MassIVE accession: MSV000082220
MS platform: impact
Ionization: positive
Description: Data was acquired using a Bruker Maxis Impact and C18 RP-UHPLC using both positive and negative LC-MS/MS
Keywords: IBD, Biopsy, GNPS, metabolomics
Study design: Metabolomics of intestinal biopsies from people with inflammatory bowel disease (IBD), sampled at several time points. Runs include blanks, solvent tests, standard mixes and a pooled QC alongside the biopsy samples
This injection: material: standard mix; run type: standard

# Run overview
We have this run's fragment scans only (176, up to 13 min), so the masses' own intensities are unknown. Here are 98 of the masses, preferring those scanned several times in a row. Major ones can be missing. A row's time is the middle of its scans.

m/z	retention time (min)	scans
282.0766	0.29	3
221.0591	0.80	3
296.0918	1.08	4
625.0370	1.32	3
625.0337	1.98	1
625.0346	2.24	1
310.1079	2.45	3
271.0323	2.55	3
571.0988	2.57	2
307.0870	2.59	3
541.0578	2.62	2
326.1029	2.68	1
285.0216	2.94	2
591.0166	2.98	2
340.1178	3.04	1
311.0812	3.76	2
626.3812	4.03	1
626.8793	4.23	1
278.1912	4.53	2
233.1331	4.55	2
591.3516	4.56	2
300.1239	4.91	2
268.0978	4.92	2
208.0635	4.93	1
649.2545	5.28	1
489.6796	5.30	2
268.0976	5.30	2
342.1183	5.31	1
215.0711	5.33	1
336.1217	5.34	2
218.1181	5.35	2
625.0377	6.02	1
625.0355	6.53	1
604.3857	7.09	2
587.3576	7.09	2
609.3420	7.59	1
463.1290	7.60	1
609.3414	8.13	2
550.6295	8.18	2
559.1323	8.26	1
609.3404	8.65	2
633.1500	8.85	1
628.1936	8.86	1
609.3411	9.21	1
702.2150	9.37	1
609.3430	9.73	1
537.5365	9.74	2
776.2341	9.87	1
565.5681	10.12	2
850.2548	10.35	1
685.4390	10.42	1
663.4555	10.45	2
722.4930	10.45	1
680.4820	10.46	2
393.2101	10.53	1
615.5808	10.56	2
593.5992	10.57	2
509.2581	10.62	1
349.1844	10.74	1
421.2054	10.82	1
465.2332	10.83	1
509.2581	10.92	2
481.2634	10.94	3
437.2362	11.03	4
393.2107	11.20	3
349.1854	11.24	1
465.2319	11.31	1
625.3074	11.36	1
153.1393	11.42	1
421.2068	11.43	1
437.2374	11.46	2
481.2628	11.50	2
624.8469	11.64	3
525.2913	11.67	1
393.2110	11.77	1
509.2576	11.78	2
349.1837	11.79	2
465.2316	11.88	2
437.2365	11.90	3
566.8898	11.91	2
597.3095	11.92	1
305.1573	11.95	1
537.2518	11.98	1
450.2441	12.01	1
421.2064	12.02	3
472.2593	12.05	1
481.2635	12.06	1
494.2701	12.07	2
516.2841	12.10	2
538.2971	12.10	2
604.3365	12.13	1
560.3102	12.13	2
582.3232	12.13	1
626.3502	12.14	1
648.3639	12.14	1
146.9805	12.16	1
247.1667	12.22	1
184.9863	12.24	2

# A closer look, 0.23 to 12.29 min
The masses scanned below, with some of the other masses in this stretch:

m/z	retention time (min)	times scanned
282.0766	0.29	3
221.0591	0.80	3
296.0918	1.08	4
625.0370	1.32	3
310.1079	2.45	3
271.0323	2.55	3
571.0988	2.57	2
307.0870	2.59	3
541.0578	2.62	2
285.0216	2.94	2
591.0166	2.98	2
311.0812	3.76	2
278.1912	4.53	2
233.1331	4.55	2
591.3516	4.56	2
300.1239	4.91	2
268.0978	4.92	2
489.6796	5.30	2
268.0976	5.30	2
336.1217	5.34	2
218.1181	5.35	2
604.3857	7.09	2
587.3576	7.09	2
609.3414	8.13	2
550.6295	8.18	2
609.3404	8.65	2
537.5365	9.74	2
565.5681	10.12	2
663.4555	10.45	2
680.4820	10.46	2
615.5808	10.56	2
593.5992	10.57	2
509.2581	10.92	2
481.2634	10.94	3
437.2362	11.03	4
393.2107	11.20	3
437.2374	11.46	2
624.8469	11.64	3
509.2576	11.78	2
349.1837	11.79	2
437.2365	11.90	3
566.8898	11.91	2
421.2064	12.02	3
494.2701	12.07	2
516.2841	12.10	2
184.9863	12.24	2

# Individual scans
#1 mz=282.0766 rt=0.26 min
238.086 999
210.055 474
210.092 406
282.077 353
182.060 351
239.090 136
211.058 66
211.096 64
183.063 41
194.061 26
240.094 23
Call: Ion formula probably C16H12NO4+. (p = 0.66).
Peak formulas, by exact mass:
m/z 282.077 C16H12NO4+ precursor
m/z 238.086 C15H12NO2+ loss of CO2
m/z 210.092 C14H12NO+ loss of C2O3
m/z 210.055 C13H8NO2+ loss of C3H4O2
m/z 182.060 C12H8NO+

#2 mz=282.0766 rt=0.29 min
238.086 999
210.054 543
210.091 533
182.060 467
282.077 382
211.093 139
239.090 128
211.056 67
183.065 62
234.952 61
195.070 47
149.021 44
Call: C16H12NO4+; most likely C16H11NO4 as [M+H]+. No structure assigned. (p = 0.79).
Peak formulas, by exact mass:
m/z 282.077 C16H12NO4+ precursor
m/z 238.086 C15H12NO2+ loss of CO2
m/z 210.091 C14H12NO+ loss of C2O3
m/z 210.054 C13H8NO2+ loss of C3H4O2
m/z 182.060 C12H8NO+

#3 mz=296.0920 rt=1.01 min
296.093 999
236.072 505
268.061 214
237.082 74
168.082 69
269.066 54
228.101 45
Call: Ion formula probably C17H14NO4+. A better scan would help confirm this. (p = 0.78).
Ranked candidates for C17H13NO4 [M+H]+:
0.08 3-(1,3-dioxoisoindol-2-yl)-3-phenylpropanoic acid, O=C(O)CC(c1ccccc1)N1C(=O)c2ccccc2C1=O
0.04 methyl 2-[3-(1,3-dioxoisoindol-2-yl)phenyl]acetate, COC(=O)Cc1cccc(N2C(=O)c3ccccc3C2=O)c1
0.88 something else
Peak formulas, by exact mass:
m/z 296.093 C17H14NO4+ precursor
m/z 268.061 C15H10NO4+ loss of C2H4
m/z 236.072 C15H10NO2+ loss of C2H4O2
m/z 168.082 C12H10N+

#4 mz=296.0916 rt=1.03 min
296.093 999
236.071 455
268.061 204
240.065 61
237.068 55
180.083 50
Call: C17H14NO4+; most likely C17H13NO4 as [M+H]+. No structure assigned. (p = 0.72).
Ranked candidates for C17H13NO4 [M+H]+:
0.11 3-(1,3-dioxoisoindol-2-yl)-3-phenylpropanoic acid, O=C(O)CC(c1ccccc1)N1C(=O)c2ccccc2C1=O
0.05 methyl 2-[3-(1,3-dioxoisoindol-2-yl)phenyl]acetate, COC(=O)Cc1cccc(N2C(=O)c3ccccc3C2=O)c1
0.03 methyl 2-[4-(1,3-dioxoisoindol-2-yl)phenyl]acetate, COC(=O)Cc1ccc(N2C(=O)c3ccccc3C2=O)cc1
0.81 something else
Peak formulas, by exact mass:
m/z 296.093 C17H14NO4+ precursor
m/z 268.061 C15H10NO4+ loss of C2H4
m/z 240.065 C14H10NO3+ loss of C3H4O
m/z 236.071 C15H10NO2+ loss of C2H4O2

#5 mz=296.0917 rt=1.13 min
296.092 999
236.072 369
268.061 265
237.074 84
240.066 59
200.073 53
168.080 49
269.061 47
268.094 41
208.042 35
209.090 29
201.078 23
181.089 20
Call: Ion formula probably C17H14NO4+. (p = 0.70).
Peak formulas, by exact mass:
m/z 296.092 C17H14NO4+ precursor
m/z 268.094 C16H14NO3+ loss of CO
m/z 268.061 C15H10NO4+ loss of C2H4
m/z 240.066 C14H10NO3+ loss of C3H4O
m/z 236.072 C15H10NO2+ loss of C2H4O2
m/z 200.073 C12H10NO2+ loss of C5H4O2
m/z 168.080 C12H10N+

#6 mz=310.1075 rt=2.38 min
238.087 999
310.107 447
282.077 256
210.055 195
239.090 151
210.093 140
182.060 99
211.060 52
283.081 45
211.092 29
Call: Ion formula probably C18H16NO4+. (p = 0.58).
Peak formulas, by exact mass:
m/z 310.107 C18H16NO4+ precursor
m/z 282.077 C16H12NO4+ loss of C2H4
m/z 238.087 C15H12NO2+ loss of C3H4O2
m/z 210.093 C14H12NO+
m/z 210.055 C13H8NO2+
m/z 182.060 C12H8NO+

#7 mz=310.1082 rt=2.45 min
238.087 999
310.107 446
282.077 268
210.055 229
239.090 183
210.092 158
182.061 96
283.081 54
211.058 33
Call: Ion formula probably C18H16NO4+. (p = 0.58).
Peak formulas, by exact mass:
m/z 310.107 C18H16NO4+ precursor
m/z 282.077 C16H12NO4+ loss of C2H4
m/z 238.087 C15H12NO2+ loss of C3H4O2
m/z 210.092 C14H12NO+
m/z 210.055 C13H8NO2+
m/z 182.061 C12H8NO+

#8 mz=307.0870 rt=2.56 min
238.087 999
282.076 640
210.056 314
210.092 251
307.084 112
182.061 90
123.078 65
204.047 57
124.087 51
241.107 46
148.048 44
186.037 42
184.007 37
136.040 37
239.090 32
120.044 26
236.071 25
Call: Reads as metal adduct ion. (p = 0.63)

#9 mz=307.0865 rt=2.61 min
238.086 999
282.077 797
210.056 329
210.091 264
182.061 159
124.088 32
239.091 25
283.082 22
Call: Reads as metal adduct ion. (p = 0.63)

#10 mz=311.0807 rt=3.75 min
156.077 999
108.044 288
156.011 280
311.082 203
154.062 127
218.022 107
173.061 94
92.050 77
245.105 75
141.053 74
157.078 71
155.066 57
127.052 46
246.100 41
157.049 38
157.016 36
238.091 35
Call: [M+H]+ of C12H14N4O4S, probably Sulfadimethoxine, COc1cc(NS(=O)(=O)c2ccc(N)cc2)nc(OC)n1. (p = 0.78). Likely class: Benzene and substituted derivatives.
Ranked candidates for C12H14N4O4S [M+H]+:
0.78 Sulfadimethoxine, COc1cc(NS(=O)(=O)c2ccc(N)cc2)nc(OC)n1
0.09 sulphamoprine, COc1cc(OC)nc(NS(=O)(=O)c2ccc(N)cc2)n1
0.05 Sulfadoxine, COc1ncnc(NS(=O)(=O)c2ccc(N)cc2)c1OC
0.08 something else
Peak formulas, by exact mass:
m/z 311.082 C12H15N4O4S+ precursor
m/z 245.105 C12H13N4O2+ loss of H2O2S
m/z 218.022 C6H8N3O4S+ from *S(=O)(=O)Nc1cc(OC)nc(OC)n1
m/z 156.077 C6H10N3O2+ from *Nc1cc(OC)nc(OC)n1
m/z 156.011 C6H6NO2S+ from *S(=O)(=O)c1ccc(N)cc1
m/z 108.044 C6H6NO+
m/z 92.050 C6H6N+ from *c1ccc(N)cc1

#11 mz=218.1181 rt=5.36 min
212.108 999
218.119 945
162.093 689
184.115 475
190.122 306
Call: Ion formula probably C13H16NO2+. Some main peaks are unassigned, so the spectrum may be mixed.

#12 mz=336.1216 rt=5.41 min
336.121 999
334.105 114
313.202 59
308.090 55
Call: The ion is C18H19NNaO4+. A better scan would help confirm this.

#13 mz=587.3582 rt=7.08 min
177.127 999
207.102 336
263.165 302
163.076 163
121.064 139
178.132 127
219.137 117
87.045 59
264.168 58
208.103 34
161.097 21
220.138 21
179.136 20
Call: Level 2: C34H50O8 | [M+H]+ | Cc1cc(CCC(=O)OCCOCCOCCOC(=O)CCc2cc(C)c(O)c(C(C)(C)C)c2)cc(C(C)(C)C)c1O.
Peak formulas, by exact mass:
m/z 263.165 C16H23O3+ from *CCOC(=O)CCc1cc(C)c(O)c(C(C)(C)C)c1
m/z 219.137 C14H19O2+ from *C(=O)CCc1cc(C)c(O)c(C(C)(C)C)c1
m/z 207.102 C12H15O3+
m/z 177.127 C12H17O+ from *Cc1cc(C)c(O)c(C(C)(C)C)c1
m/z 163.076 C10H11O2+
m/z 121.064 C8H9O+
m/z 87.045 C4H7O2+

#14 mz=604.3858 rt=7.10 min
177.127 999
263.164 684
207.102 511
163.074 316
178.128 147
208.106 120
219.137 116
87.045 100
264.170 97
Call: Appears at about the same time as scan 13, and together they fit one molecule, C34H50O8, as [M+H]+ there and [M+NH4]+ here. [M+NH4]+ of C34H50O8, probably Cc1cc(CCC(=O)OCCOCCOCCOC(=O)CCc2cc(C)c(O)c(C(C)(C)C)c2)cc(C(C)(C)C)c1O. (p = 0.85). Likely class: Benzene and substituted derivatives.
Ranked candidates for C34H50O8 [M+NH4]+:
0.85 Cc1cc(CCC(=O)OCCOCCOCCOC(=O)CCc2cc(C)c(O)c(C(C)(C)C)c2)cc(C(C)(C)C)c1O
0.15 something else
Peak formulas, by exact mass:
m/z 263.164 C16H23O3+ from *CCOC(=O)CCc1cc(C)c(O)c(C(C)(C)C)c1
m/z 219.137 C14H19O2+ from *C(=O)CCc1cc(C)c(O)c(C(C)(C)C)c1
m/z 207.102 C12H15O3+
m/z 177.127 C12H17O+ from *Cc1cc(C)c(O)c(C(C)(C)C)c1
m/z 163.074 C10H11O2+
m/z 87.045 C4H7O2+

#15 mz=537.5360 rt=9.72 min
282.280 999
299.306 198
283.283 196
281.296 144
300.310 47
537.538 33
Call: [M+H]+ of C34H68N2O2; a weak lead is N-[2-(hexadecanoylamino)ethyl]hexadecanamide, CCCCCCCCCCCCCCCC(=O)NCCNC(=O)CCCCCCCCCCCCCCC or something close to it. (p = 0.68). Likely class: Fatty Acyls.
Peak formulas, by exact mass:
m/z 537.538 C34H69N2O2+ precursor
m/z 299.306 C18H39N2O+
m/z 282.280 C18H36NO+
m/z 281.296 C18H37N2+

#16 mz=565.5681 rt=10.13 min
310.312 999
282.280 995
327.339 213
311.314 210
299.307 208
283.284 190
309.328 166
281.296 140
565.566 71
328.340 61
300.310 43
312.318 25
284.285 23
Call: [M+H]+ of C36H72N2O2; probably N-[2-(hexadecanoylamino)ethyl]octadecanamide, CCCCCCCCCCCCCCCCCC(=O)NCCNC(=O)CCCCCCCCCCCCCCC or a near isomer. (p = 0.73). Likely class: Fatty Acyls.
Peak formulas, by exact mass:
m/z 565.566 C36H73N2O2+ precursor
m/z 327.339 C20H43N2O+
m/z 310.312 C20H40NO+
m/z 309.328 C20H41N2+
m/z 299.307 C18H39N2O+
m/z 282.280 C18H36NO+
m/z 281.296 C18H37N2+

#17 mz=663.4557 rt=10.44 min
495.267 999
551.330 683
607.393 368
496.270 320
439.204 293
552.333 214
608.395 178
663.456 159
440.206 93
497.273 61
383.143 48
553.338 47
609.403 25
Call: Level 2: Tris(2,4-di-tert-butylphenyl)phosphate | C42H63O4P | [M+H]+ | CC(C)(C)c1ccc(OP(=O)(Oc2ccc(C(C)(C)C)cc2C(C)(C)C)Oc2ccc(C(C)(C)C)cc2C(C)(C)C)c(C(C)(C)C)c1.
Peak formulas, by exact mass:
m/z 663.456 C42H64O4P+ precursor
m/z 609.403 C38H58O4P+ loss of C4H6
m/z 607.393 C38H56O4P+ loss of C4H8
m/z 551.330 C34H48O4P+
m/z 495.267 C30H40O4P+
m/z 439.204 C26H32O4P+
m/z 383.143 C22H24O4P+

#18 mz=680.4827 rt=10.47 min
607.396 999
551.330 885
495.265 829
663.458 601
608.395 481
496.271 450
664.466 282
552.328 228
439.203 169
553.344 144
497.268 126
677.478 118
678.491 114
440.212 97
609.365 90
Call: Appears at about the same time as scan 17, and together they fit one molecule, C42H63O4P, as [M+H]+ there and [M+NH4]+ here. The ion is then C42H67NO4P+.
Peak formulas, by exact mass:
m/z 663.458 C42H64O4P+ loss of NH3
m/z 607.396 C38H56O4P+ loss of C4H11N
m/z 553.344 C34H50O4P+
m/z 552.328 C33H47NO4P+
m/z 551.330 C34H48O4P+
m/z 495.265 C30H40O4P+
m/z 439.203 C26H32O4P+

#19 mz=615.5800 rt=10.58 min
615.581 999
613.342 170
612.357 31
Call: The ion is C38H76N2NaO2+. Another ion of the same compound would help confirm this.

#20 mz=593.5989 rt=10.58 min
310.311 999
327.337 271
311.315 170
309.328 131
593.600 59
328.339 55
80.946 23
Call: [M+H]+ of C38H76N2O2; probably CCCCCCCCCCCCCCCCCC(=O)NCCNC(=O)CCCCCCCCCCCCCCCCC or a near isomer. (p = 0.75). Likely class: Fatty Acyls.
Peak formulas, by exact mass:
m/z 593.600 C38H77N2O2+ precursor
m/z 327.337 C20H43N2O+
m/z 310.311 C20H40NO+
m/z 309.328 C20H41N2+

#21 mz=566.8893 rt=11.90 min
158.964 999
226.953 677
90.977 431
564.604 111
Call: Reads as salt cluster ion. (p = 0.80)

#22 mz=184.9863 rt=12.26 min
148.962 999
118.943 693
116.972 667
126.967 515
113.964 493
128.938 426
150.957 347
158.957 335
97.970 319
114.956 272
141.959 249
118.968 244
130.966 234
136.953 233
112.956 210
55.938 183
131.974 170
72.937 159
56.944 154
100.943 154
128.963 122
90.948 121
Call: Reads as inorganic or metal-containing ion. (p = 0.80)

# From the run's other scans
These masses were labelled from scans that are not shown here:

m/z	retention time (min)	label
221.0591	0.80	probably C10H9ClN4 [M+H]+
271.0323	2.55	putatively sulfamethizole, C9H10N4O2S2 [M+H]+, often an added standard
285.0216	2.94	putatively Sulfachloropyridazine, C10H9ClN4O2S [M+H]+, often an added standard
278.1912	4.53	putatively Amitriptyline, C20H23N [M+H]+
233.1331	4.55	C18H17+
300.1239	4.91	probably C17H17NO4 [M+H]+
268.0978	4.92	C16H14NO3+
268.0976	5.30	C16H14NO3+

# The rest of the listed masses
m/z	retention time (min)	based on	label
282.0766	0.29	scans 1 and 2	probably C16H11NO4 [M+H]+
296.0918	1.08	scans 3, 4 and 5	probably C17H13NO4 [M+H]+
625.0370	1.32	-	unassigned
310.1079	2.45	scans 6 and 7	tentatively C18H16NO4+
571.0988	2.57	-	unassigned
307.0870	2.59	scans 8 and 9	probably a metal adduct ion
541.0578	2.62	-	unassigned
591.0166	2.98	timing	probably [2M+Na]+ of the molecule that gives 285.0216 (putatively Sulfachloropyridazine), often an added standard
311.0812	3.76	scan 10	likely Sulfadimethoxine, C12H14N4O4S [M+H]+, often an added standard
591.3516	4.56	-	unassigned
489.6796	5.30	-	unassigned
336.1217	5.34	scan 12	probably C18H19NNaO4+
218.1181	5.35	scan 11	tentatively C13H16NO2+ (the spectrum may be mixed)
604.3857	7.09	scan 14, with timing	probably [M+NH4]+ of the molecule that gives 587.3576 (C34H50O8), usually a lab contaminant
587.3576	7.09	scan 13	putatively Cc1cc(CCC(=O)OCCOCCOCCOC(=O)CCc2cc(C)c(O)c(C(C)(C)C)c2)cc(C(C)(C)C)c1O, C34H50O8 [M+H]+, usually a lab contaminant
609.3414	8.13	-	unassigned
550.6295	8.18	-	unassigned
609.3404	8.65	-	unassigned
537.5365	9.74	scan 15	tentatively N-[2-(hexadecanoylamino)ethyl]hexadecanamide or an isomer, C34H68N2O2 [M+H]+, usually a lab contaminant
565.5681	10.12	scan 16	likely N-[2-(hexadecanoylamino)ethyl]octadecanamide or an isomer, C36H72N2O2 [M+H]+, usually a lab contaminant
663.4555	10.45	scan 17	putatively Tris(2,4-di-tert-butylphenyl)phosphate, C42H63O4P [M+H]+, usually a lab contaminant
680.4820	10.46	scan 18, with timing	probably [M+NH4]+ of the molecule that gives 663.4555 (putatively Tris(2,4-di-tert-butylphenyl)phosphate), usually a lab contaminant
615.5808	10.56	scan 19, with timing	probably [M+Na]+ of the molecule that gives 593.5992 (C38H76N2O2), usually a lab contaminant
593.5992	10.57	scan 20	likely CCCCCCCCCCCCCCCCCC(=O)NCCNC(=O)CCCCCCCCCCCCCCCCC or an isomer, C38H76N2O2 [M+H]+, usually a lab contaminant
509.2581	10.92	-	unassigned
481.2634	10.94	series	probably a PEG-type polymer or detergent, one of a series 44.026 Da apart in neutral mass
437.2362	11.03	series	probably a PEG-type polymer or detergent, one of a series 44.026 Da apart in neutral mass
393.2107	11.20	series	probably a PEG-type polymer or detergent, one of a series 44.026 Da apart in neutral mass
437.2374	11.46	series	probably a PEG-type polymer or detergent, one of a series 44.026 Da apart in neutral mass
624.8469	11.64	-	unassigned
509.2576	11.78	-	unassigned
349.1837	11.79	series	probably a PEG-type polymer or detergent, one of a series 44.026 Da apart in neutral mass
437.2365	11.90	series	probably a PEG-type polymer or detergent, one of a series 44.026 Da apart in neutral mass
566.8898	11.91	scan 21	probably a salt cluster ion
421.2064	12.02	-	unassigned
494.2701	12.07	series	probably a PEG-type polymer or detergent, one of a series 44.026 Da apart in neutral mass
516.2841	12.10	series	probably a PEG-type polymer or detergent, one of a series 44.026 Da apart in neutral mass
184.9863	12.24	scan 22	probably an inorganic or metal-containing ion

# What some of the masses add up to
- At 2.94 min, 2 masses probably come from one molecule, putatively Sulfachloropyridazine (C10H9ClN4O2S), often an added standard: 285.0216 [M+H]+ and 591.0166 [2M+Na]+.
- At 7.09 min, 2 masses probably come from one molecule, putatively Cc1cc(CCC(=O)OCCOCCOCCOC(=O)CCc2cc(C)c(O)c(C(C)(C)C)c2)cc(C(C)(C)C)c1O (C34H50O8), usually a lab contaminant: 587.3576 [M+H]+ and 604.3857 [M+NH4]+.
- At 10.45 min, 2 masses probably come from one molecule, putatively Tris(2,4-di-tert-butylphenyl)phosphate (C42H63O4P), usually a lab contaminant: 663.4555 [M+H]+ and 680.4820 [M+NH4]+.
- At 10.57 min, 2 masses probably come from one molecule, likely CCCCCCCCCCCCCCCCCC(=O)NCCNC(=O)CCCCCCCCCCCCCCCCC or an isomer (C38H76N2O2), usually a lab contaminant: 593.5992 [M+H]+ and 615.5808 [M+Na]+.